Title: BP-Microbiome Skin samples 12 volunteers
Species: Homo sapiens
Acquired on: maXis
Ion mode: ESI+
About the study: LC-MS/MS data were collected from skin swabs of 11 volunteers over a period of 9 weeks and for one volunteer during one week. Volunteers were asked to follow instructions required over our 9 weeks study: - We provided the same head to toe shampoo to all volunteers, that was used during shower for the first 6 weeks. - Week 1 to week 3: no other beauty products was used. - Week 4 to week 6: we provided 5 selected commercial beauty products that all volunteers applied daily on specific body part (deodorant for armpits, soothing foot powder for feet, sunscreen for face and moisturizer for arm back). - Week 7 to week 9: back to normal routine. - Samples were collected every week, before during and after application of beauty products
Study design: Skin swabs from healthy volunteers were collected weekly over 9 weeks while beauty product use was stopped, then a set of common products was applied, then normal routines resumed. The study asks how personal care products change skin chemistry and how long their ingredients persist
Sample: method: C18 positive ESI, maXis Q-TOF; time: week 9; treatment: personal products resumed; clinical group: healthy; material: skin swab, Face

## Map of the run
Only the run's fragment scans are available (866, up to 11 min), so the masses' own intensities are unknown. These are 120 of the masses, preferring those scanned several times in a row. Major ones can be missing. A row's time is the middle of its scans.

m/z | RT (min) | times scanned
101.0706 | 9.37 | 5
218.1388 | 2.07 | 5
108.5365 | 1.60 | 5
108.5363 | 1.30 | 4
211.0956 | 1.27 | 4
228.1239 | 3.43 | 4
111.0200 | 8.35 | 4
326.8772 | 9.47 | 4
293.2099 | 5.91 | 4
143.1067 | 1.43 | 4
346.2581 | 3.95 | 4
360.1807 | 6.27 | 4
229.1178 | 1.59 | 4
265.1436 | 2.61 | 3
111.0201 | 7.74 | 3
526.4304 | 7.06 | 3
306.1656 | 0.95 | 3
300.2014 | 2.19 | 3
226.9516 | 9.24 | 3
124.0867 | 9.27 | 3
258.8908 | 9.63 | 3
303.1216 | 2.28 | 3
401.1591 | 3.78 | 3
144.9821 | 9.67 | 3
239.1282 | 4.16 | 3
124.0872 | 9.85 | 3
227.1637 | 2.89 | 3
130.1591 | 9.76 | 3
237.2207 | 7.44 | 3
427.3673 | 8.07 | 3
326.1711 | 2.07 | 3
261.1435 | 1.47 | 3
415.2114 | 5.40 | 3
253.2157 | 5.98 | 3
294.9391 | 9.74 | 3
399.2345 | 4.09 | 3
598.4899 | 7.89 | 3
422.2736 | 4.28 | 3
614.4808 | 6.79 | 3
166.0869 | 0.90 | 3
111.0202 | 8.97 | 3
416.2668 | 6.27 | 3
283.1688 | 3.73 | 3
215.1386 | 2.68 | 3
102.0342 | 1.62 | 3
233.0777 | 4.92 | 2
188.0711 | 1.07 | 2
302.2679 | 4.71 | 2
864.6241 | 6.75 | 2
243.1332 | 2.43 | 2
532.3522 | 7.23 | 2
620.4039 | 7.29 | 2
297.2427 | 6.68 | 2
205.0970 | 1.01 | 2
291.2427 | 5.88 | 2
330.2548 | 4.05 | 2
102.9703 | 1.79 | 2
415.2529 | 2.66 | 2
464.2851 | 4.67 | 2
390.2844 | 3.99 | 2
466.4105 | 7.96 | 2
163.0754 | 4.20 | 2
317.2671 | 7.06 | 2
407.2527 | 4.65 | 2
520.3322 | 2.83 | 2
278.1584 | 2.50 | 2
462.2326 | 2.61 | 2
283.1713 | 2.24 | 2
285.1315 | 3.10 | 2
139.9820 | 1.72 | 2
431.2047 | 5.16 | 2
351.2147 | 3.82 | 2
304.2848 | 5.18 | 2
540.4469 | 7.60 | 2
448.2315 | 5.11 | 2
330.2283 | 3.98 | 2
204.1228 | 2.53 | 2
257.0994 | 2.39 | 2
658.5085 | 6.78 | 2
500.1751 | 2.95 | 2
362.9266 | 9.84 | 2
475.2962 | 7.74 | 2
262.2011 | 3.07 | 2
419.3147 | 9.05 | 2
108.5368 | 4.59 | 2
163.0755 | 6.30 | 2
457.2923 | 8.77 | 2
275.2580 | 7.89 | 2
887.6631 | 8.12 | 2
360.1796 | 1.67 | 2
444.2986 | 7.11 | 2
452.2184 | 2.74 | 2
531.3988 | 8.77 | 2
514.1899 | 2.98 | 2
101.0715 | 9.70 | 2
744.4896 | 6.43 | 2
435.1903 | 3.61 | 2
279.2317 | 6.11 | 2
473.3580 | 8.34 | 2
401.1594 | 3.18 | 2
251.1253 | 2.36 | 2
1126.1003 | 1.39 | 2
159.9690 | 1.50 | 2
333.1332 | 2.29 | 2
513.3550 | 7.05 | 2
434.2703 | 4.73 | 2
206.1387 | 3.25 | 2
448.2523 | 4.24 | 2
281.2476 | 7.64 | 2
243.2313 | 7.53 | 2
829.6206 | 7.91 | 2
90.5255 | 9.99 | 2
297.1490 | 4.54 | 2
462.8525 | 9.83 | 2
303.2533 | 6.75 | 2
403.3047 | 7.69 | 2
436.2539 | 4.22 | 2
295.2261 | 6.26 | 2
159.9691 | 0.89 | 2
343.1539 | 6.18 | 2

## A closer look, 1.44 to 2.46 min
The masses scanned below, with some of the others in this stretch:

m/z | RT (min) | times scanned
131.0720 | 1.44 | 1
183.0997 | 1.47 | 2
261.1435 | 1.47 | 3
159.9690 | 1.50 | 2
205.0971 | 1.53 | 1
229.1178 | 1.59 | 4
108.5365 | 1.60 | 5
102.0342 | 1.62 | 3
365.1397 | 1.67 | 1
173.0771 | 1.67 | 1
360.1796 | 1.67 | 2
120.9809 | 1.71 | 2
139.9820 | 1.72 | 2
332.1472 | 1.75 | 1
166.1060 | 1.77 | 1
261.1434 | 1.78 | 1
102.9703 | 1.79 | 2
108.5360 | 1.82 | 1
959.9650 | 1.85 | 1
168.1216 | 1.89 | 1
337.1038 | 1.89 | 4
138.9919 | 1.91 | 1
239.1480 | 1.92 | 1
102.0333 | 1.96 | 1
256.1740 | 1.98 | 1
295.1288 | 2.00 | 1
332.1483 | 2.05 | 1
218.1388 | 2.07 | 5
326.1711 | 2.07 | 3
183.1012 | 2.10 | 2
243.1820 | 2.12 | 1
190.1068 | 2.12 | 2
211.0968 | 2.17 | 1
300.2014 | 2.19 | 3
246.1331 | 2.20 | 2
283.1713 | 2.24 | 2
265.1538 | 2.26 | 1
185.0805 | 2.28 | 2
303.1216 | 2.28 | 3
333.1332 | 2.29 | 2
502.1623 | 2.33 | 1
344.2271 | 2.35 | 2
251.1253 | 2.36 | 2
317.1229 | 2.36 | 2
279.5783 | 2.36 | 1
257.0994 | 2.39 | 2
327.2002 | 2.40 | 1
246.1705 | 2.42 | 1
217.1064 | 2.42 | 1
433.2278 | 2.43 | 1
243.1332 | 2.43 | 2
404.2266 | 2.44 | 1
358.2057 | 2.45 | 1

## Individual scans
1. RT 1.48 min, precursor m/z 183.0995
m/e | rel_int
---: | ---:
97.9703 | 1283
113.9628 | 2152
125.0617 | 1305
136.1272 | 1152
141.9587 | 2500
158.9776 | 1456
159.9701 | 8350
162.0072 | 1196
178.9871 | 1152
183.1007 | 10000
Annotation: Reads as inorganic or metal-containing ion. This scan alone may not settle the call.

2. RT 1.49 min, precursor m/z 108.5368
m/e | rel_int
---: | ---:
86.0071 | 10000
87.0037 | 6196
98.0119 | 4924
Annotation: Reads as inorganic or metal-containing ion. This scan alone may not settle the call.

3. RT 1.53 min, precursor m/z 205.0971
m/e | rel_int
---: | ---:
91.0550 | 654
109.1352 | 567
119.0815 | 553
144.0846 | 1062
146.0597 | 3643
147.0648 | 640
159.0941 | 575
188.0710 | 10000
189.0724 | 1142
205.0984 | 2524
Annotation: Likely Tryptophan, NC(Cc1c[nH]c2ccccc12)C(=O)O (C11H12N2O2, [M+H]+). Class: Indoles and derivatives. This scan alone may not settle the call.
Fragment ions:
- m/z 205.0984 C11H13N2O2+ (precursor)
- m/z 188.0710 C11H10NO2+ (NH3 lost)
- m/z 146.0597 C9H8NO+ (C2H5NO lost)
- m/z 91.0550 C7H7+ (C4H6N2O2 lost)
Structure candidates for C11H12N2O2 [M+H]+, most likely first:
- Tryptophan, NC(Cc1c[nH]c2ccccc12)C(=O)O (72%)
- something else (28%)

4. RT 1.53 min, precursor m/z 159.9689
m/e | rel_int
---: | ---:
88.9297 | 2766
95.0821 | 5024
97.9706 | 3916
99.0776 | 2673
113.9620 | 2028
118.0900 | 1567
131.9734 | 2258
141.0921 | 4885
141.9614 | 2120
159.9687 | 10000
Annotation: Best ion formula, uncertain: C4H2NO4S+. This scan alone may not settle the call.

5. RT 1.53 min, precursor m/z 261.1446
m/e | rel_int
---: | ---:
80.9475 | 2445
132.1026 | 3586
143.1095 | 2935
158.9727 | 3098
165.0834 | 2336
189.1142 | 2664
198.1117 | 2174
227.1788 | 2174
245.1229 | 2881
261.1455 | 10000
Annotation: The ion is C11H21N2O5+. This scan alone may not settle the call. Much of the strong signal is not assigned to this ion.

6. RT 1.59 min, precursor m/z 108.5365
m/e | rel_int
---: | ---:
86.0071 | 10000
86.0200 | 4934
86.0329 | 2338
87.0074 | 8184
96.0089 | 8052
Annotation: Reads as inorganic or metal-containing ion. This scan alone may not settle the call.

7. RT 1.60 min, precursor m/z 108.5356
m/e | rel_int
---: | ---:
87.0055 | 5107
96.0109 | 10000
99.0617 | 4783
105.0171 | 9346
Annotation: Reads as inorganic or metal-containing ion. This scan alone may not settle the call.

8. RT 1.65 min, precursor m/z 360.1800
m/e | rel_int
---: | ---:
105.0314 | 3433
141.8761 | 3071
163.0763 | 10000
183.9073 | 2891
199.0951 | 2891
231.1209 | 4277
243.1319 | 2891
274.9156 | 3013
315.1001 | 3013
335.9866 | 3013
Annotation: Best ion formula, uncertain: C20H26NO5+. This scan alone may not settle the call. Much of the strong signal is not assigned to this ion.

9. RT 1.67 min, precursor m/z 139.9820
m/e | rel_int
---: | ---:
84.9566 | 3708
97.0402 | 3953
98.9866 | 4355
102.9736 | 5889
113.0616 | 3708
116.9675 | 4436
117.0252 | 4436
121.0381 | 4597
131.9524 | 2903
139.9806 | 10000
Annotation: Reads as inorganic or metal-containing ion. This scan alone may not settle the call.

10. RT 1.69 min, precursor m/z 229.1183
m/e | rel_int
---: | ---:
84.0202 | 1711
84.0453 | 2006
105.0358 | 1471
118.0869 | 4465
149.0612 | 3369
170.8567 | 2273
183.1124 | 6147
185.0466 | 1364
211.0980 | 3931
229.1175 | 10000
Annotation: Best ion formula, uncertain: C10H17N2O4+.

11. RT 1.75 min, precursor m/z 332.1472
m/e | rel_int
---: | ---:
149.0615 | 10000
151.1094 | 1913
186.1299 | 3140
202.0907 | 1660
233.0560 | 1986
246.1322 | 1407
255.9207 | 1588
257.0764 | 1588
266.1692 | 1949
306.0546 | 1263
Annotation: The ion is C18H22NO5+. This scan alone may not settle the call. Much of the strong signal is not assigned to this ion.

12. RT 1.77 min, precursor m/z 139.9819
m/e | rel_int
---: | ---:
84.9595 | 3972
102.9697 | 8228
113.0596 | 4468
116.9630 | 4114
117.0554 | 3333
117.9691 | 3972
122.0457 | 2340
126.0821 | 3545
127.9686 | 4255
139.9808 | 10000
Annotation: Reads as inorganic or metal-containing ion. This scan alone may not settle the call.

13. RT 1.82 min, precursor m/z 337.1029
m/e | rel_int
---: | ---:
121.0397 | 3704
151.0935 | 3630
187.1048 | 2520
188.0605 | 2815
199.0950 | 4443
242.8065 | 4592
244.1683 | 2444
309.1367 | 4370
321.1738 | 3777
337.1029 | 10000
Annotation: The ion is C18H18NaO5+. Another ion of the same compound would help confirm this. Much of the strong signal is not assigned to this ion.

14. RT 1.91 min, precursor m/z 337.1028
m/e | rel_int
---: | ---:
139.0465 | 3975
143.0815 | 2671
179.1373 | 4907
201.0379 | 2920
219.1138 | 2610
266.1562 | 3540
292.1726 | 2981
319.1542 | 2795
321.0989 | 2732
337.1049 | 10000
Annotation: Best ion formula, uncertain: C18H18NaO5+. Another ion of the same compound would help confirm this. Much of the strong signal is not assigned to this ion.

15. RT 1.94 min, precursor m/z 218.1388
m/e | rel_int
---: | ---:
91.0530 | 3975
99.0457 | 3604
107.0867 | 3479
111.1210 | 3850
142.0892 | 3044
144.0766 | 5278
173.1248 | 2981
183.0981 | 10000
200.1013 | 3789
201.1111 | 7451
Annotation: Best ion formula, uncertain: C10H20NO4+.

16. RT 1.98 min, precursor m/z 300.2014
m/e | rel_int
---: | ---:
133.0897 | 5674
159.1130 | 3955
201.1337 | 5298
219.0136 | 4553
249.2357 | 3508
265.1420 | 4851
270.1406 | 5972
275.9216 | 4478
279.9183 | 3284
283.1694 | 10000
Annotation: The ion is C12H30NO7+. This scan alone may not settle the call. Much of the strong signal is not assigned to this ion.

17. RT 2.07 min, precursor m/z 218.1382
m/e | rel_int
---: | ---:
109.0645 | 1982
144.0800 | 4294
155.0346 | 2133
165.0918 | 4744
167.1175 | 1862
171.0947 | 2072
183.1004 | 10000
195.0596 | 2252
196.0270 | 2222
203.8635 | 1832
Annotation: Best ion formula, uncertain: C10H20NO4+.

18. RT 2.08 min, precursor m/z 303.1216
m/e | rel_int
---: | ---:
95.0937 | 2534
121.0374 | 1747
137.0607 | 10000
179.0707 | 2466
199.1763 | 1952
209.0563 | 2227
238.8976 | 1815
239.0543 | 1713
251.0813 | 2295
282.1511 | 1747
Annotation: Best ion formula, uncertain: C17H19O5+. This scan alone may not settle the call. Much of the strong signal is not assigned to this ion.

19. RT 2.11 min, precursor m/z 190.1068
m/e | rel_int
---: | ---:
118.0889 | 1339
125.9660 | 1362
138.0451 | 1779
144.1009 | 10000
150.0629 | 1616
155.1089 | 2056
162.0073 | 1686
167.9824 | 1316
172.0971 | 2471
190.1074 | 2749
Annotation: The ion is C8H16NO4+.

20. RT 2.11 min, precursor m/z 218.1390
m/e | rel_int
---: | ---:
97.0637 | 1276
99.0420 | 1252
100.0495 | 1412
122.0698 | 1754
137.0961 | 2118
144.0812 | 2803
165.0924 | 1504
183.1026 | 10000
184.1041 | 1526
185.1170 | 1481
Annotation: The ion is C10H20NO4+. This scan alone may not settle the call.

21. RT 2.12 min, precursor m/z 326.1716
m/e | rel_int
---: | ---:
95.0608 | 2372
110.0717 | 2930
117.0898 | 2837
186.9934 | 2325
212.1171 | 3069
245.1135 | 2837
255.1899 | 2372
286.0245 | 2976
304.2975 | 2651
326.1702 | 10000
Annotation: Best ion formula, uncertain: C15H24N3O5+. This scan alone may not settle the call.

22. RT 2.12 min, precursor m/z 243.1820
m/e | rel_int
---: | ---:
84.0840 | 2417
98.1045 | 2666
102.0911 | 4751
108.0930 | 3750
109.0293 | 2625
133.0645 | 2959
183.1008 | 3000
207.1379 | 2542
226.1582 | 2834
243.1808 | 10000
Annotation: Formula candidates: C11H23N4O2+ 0.69. The first would be C11H22N4O2 as [M+H]+. Assuming C11H23N4O2+: peaks explained: 133.0645 C9H9O+, 109.0293 C6H5O2+, 102.0911 C5H12NO+.

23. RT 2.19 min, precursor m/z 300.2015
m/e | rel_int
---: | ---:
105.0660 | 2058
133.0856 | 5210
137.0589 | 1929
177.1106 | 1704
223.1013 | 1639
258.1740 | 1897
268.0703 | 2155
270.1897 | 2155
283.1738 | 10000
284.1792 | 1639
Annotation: The ion is C12H30NO7+. This scan alone may not settle the call.

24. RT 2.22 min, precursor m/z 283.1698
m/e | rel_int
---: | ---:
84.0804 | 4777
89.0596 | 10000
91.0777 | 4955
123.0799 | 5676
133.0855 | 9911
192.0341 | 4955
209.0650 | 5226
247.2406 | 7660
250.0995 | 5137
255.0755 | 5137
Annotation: By mass alone: 89.0596 C4H9O2+, 84.0804 C5H10N+. Possible markers: 89.0596 (polyethylene glycol unit), 84.0804 (lysine or pipecolate immonium).

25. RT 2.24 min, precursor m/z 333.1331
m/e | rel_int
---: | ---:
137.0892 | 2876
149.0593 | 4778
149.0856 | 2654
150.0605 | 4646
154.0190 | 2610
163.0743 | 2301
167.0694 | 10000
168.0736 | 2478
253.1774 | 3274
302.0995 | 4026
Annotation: Best ion formula, uncertain: C18H21O6+. Much of the strong signal is not assigned to this ion.

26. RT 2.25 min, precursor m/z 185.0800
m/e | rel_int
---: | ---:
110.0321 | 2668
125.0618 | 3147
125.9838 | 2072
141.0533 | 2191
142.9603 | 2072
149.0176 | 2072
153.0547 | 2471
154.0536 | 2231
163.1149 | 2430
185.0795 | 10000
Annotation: The ion is C9H13O4+. This scan alone may not settle the call. Much of the strong signal is not assigned to this ion.

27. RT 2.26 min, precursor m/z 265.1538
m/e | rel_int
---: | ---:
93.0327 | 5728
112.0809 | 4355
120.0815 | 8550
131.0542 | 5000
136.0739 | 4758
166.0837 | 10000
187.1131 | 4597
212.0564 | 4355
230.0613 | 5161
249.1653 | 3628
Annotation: Best ion formula, uncertain: C14H21N2O3+. This scan alone may not settle the call.

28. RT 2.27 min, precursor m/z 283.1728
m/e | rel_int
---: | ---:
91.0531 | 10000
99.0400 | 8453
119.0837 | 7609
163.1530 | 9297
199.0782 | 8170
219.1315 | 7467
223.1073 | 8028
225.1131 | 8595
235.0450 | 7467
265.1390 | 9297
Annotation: The ion is C12H27O7+. This scan alone may not settle the call. Much of the strong signal is not assigned to this ion.

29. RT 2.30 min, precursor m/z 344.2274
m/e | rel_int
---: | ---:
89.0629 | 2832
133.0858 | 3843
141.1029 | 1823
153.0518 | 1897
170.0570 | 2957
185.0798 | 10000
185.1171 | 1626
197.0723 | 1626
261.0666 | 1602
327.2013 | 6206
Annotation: The ion is C14H34NO8+. This scan alone may not settle the call. Much of the strong signal is not assigned to this ion.

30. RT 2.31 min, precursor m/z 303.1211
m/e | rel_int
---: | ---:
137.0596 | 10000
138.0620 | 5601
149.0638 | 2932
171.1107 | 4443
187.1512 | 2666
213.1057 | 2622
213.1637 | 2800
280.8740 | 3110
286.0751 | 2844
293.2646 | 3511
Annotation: Best ion formula, uncertain: C17H19O5+. This scan alone may not settle the call. Much of the strong signal is not assigned to this ion.

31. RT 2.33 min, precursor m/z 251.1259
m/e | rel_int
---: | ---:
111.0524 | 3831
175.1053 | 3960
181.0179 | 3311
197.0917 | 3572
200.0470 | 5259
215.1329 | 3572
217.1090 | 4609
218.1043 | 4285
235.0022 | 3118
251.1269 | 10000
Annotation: Best ion formula, uncertain: C12H20NaO4+. This scan alone may not settle the call. Much of the strong signal is not assigned to this ion.

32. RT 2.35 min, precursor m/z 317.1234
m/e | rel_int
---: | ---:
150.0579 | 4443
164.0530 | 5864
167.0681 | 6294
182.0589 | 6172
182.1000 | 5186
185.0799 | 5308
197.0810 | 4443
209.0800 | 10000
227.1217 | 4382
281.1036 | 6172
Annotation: Best ion formula, uncertain: C14H21O8+. This scan alone may not settle the call. Much of the strong signal is not assigned to this ion.

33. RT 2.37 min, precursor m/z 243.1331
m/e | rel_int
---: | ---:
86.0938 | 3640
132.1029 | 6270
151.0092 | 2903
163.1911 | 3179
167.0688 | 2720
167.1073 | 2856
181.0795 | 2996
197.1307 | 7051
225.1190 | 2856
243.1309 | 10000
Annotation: By mass alone: 132.1029 C6H14NO2+.

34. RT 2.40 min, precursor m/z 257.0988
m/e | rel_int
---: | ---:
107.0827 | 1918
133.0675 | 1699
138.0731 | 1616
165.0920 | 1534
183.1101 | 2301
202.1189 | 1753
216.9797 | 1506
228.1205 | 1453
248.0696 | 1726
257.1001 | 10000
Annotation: The ion is C10H18NaO6+. Another ion of the same compound would help confirm this.

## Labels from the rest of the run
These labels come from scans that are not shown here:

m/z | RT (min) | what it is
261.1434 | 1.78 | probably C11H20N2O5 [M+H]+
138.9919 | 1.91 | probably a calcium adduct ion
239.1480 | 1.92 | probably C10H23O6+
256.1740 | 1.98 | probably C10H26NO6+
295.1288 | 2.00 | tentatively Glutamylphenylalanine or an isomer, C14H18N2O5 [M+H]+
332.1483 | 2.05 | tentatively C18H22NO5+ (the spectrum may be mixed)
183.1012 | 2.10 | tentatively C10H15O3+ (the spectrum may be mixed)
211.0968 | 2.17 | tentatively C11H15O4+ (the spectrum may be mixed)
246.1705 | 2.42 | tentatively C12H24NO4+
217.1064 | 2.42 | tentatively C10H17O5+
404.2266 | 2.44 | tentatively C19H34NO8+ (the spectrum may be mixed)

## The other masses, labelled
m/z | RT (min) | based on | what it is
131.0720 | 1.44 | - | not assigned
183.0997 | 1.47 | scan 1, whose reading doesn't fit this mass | not assigned
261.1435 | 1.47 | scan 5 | probably C11H21N2O5+ (the spectrum may be mixed)
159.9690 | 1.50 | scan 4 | tentatively C4H2NO4S+
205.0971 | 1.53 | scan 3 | likely Tryptophan, C11H12N2O2 [M+H]+
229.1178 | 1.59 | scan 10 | tentatively C10H17N2O4+
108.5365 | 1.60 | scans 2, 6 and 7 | probably an inorganic or metal-containing ion
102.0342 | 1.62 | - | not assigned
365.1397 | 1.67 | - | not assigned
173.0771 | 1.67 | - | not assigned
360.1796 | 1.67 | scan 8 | tentatively C20H26NO5+ (the spectrum may be mixed)
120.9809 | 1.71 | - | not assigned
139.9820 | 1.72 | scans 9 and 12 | probably an inorganic or metal-containing ion
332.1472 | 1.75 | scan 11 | probably C18H22NO5+ (the spectrum may be mixed)
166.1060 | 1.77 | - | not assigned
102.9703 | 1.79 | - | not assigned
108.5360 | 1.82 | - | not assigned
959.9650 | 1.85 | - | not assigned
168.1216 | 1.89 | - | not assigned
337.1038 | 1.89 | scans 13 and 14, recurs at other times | probably C18H18NaO5+ (the spectrum may be mixed) (perhaps background, or a peak's tail)
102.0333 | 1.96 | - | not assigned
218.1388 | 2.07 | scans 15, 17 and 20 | tentatively C10H20NO4+
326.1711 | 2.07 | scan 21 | tentatively C15H24N3O5+
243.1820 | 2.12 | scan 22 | not assigned
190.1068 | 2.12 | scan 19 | probably C8H16NO4+
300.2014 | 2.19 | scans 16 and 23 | probably C12H30NO7+ (the spectrum may be mixed)
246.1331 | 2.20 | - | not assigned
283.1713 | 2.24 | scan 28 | probably C12H27O7+ (the spectrum may be mixed)
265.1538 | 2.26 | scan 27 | tentatively C14H21N2O3+
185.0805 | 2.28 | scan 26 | probably C9H13O4+ (the spectrum may be mixed)
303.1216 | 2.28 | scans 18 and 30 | tentatively C17H19O5+ (the spectrum may be mixed)
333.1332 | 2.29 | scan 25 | tentatively C18H21O6+ (the spectrum may be mixed)
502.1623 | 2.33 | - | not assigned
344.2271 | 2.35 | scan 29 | probably C14H34NO8+ (the spectrum may be mixed)
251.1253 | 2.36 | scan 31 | tentatively C12H20NaO4+ (the spectrum may be mixed)
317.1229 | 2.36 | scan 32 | tentatively C14H21O8+ (the spectrum may be mixed)
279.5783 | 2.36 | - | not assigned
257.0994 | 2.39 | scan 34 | probably C10H18NaO6+
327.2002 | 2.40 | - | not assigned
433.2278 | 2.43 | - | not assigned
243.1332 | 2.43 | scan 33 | not assigned
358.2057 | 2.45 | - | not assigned